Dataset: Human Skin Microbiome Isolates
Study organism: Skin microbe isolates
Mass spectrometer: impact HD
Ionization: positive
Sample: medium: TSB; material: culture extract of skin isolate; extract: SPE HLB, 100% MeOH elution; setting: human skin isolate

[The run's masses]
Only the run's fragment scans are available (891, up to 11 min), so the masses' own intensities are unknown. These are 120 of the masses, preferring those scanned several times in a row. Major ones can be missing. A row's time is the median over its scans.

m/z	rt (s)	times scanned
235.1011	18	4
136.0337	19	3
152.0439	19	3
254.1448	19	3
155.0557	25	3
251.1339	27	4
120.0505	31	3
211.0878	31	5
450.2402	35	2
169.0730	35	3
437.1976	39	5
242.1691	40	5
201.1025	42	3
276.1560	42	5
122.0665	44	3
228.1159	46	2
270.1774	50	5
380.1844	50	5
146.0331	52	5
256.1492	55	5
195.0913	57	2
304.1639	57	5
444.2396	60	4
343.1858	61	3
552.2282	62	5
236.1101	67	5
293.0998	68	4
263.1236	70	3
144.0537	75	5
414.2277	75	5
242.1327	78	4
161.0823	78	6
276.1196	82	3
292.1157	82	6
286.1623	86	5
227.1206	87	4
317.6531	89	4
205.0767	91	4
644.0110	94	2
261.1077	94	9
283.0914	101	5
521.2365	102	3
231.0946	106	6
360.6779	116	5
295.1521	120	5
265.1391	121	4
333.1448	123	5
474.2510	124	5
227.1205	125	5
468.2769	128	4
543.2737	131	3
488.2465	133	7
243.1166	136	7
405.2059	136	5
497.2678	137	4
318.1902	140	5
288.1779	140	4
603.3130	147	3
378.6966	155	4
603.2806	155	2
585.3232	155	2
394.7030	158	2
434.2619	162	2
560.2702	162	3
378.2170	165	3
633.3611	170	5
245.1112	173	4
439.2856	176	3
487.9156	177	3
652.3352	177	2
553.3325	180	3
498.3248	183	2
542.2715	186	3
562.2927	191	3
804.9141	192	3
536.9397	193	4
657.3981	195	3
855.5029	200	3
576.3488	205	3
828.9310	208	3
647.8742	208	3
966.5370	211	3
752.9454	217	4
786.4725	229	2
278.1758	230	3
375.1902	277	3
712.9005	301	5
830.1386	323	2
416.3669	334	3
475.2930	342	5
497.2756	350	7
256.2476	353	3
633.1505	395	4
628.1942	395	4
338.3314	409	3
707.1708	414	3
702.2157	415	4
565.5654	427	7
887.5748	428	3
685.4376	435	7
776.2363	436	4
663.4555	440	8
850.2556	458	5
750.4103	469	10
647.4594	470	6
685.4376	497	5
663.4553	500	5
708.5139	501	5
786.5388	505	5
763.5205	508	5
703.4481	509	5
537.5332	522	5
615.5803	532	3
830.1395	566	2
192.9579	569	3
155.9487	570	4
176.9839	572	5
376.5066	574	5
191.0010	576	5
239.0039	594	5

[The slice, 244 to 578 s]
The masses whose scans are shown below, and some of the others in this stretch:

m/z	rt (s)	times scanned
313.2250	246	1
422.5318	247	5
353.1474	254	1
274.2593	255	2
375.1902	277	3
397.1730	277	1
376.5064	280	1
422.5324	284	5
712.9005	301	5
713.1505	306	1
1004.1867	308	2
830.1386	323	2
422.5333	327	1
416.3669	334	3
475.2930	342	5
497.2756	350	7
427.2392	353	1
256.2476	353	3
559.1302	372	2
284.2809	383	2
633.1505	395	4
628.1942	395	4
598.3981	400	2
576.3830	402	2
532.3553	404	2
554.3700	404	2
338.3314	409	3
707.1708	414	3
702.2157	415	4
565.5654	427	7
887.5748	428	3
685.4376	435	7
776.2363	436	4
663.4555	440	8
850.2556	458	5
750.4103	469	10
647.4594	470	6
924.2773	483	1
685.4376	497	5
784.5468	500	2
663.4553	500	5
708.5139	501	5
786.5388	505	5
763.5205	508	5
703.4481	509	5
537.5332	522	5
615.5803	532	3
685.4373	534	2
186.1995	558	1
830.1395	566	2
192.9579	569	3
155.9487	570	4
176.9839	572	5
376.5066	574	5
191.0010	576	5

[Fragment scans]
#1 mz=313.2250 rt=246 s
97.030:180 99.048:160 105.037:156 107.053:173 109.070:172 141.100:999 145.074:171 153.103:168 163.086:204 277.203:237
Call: Mass differences fit 2 H2O to 277.203. By mass alone: 153.103 C8H13N2O+.

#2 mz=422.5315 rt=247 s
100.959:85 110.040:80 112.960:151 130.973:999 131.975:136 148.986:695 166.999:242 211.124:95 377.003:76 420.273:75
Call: Likely inorganic or metal-containing ion.

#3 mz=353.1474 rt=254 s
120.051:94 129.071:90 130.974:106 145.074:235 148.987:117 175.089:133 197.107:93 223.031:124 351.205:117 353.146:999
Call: Best ion formula, uncertain: C18H22N2NaO4+. A better scan would help confirm this.

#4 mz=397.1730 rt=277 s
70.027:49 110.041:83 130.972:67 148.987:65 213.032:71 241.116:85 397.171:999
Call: Best ion formula, uncertain: C20H26N2NaO5+. A better scan would help confirm this.

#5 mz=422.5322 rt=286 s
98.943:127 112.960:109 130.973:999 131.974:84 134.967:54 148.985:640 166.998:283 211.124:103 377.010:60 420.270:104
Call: Likely inorganic or metal-containing ion.

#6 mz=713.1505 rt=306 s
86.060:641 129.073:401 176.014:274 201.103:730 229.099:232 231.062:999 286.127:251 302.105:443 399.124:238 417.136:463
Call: By mass alone: 86.060 C4H8NO+.

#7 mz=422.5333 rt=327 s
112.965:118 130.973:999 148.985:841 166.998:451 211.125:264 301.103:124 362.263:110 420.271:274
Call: Likely inorganic or metal-containing ion.

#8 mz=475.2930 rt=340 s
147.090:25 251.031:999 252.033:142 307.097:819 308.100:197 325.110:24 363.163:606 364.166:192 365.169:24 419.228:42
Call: Best ion formula, uncertain: C26H35N8O+. This ion alone may not settle the call. Much of the strong signal is not assigned to this ion.

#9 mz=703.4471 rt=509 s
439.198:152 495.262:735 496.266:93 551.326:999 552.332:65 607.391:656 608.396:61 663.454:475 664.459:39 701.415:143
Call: Best ion formula, uncertain: C42H65NaO5P+.
Peak formulas, by exact mass:
m/z 663.454 C42H64O4P+ (loss of HNaO)
m/z 607.391 C38H56O4P+ (loss of C4H9NaO)
m/z 551.326 C32H49NaO4P+
m/z 495.262 C28H41NaO4P+

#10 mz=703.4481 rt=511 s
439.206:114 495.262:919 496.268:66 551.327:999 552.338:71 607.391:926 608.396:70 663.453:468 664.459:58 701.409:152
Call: Best ion formula, uncertain: C42H65NaO5P+.
Peak formulas, by exact mass:
m/z 607.391 C38H56O4P+ (loss of C4H9NaO)
m/z 495.262 C28H41NaO4P+

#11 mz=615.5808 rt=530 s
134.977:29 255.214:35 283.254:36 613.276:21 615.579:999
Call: Best ion formula, uncertain: C38H76N2NaO2+. A better scan would help confirm this.

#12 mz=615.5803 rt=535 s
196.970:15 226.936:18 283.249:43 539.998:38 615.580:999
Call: Best ion formula, uncertain: C38H76N2NaO2+. A better scan would help confirm this.

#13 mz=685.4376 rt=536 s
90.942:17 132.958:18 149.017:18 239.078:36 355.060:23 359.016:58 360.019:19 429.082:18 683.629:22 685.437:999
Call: Best ion formula, uncertain: C42H63NaO4P+. This ion alone may not settle the call.

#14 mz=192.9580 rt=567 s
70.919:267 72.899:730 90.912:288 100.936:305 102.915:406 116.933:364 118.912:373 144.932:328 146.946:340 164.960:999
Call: Likely inorganic or metal-containing ion.

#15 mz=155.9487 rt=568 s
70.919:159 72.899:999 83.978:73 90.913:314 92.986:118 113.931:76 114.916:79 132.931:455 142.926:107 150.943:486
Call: Likely inorganic or metal-containing ion.

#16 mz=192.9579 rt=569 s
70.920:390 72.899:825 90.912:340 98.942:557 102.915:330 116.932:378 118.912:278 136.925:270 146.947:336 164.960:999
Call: Likely inorganic or metal-containing ion.

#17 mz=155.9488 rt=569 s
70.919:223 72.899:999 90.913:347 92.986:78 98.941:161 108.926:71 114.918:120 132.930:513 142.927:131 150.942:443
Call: Likely inorganic or metal-containing ion.

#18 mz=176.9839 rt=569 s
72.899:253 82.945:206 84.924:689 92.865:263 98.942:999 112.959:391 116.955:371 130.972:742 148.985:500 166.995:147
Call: Likely inorganic or metal-containing ion.

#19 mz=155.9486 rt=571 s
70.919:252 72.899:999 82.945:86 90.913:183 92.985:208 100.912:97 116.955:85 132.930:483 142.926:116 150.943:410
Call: Likely inorganic or metal-containing ion.

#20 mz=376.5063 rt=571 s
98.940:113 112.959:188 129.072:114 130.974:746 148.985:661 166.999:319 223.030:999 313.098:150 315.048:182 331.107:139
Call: Likely inorganic or metal-containing ion. A better scan would help confirm this.

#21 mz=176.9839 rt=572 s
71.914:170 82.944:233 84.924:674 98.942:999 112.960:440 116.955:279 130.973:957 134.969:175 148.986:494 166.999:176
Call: Likely inorganic or metal-containing ion.

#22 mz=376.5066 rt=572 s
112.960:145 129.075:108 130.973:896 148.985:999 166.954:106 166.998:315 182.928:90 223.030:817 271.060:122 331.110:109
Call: Likely inorganic or metal-containing ion. A better scan would help confirm this.

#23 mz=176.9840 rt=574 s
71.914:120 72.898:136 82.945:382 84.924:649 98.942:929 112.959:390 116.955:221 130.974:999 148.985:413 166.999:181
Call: Likely inorganic or metal-containing ion.

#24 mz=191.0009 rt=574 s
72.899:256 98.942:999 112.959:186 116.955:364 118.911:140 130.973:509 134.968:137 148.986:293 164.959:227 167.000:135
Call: Likely inorganic or metal-containing ion.

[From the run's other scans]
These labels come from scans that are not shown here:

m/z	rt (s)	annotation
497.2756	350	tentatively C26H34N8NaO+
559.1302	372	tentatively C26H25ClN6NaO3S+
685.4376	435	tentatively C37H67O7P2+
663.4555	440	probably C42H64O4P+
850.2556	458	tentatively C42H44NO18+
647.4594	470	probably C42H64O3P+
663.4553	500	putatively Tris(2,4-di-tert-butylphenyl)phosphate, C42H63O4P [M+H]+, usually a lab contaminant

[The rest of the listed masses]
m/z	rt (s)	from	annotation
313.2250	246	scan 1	unknown
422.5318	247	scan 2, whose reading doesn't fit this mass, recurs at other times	unknown (perhaps background, or a peak's tail)
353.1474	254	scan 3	tentatively C18H22N2NaO4+
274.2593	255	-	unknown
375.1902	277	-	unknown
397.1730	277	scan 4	tentatively C20H26N2NaO5+
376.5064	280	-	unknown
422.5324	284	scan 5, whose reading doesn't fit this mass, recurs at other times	unknown (perhaps background, or a peak's tail)
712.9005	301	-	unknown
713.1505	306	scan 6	unknown
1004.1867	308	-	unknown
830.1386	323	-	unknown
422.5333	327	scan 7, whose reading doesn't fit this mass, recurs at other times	unknown (perhaps background, or a peak's tail)
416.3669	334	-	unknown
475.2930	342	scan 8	tentatively C26H35N8O+ (the spectrum may be mixed)
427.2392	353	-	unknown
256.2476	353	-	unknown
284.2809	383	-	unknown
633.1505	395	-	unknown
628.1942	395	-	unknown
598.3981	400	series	probably an ethoxylated polymer, in a series 44.026 Da apart in neutral mass
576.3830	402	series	probably an ethoxylated polymer, in a series 44.026 Da apart in neutral mass
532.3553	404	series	probably an ethoxylated polymer, in a series 44.026 Da apart in neutral mass
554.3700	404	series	probably an ethoxylated polymer, in a series 44.026 Da apart in neutral mass
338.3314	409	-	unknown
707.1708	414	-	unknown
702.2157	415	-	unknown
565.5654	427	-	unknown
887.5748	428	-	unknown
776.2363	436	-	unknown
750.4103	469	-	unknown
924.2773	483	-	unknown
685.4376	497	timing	probably [M+Na]+ of the molecule that gives 663.4553 (putatively Tris(2,4-di-tert-butylphenyl)phosphate), usually a lab contaminant
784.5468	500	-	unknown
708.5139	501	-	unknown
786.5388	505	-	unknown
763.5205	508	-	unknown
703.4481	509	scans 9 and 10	tentatively C42H65NaO5P+
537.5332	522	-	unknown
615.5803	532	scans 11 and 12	tentatively C38H76N2NaO2+
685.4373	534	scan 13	tentatively C42H63NaO4P+
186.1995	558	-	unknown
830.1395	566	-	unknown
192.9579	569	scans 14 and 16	probably an inorganic or metal-containing ion
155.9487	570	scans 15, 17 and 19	probably an inorganic or metal-containing ion
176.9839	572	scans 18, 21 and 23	probably an inorganic or metal-containing ion
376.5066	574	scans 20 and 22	probably an inorganic or metal-containing ion
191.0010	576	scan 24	probably an inorganic or metal-containing ion

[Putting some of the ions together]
- At 500 s, 2 masses probably come from one molecule, putatively Tris(2,4-di-tert-butylphenyl)phosphate (C42H63O4P), usually a lab contaminant: 663.4553 [M+H]+ and 685.4376 [M+Na]+.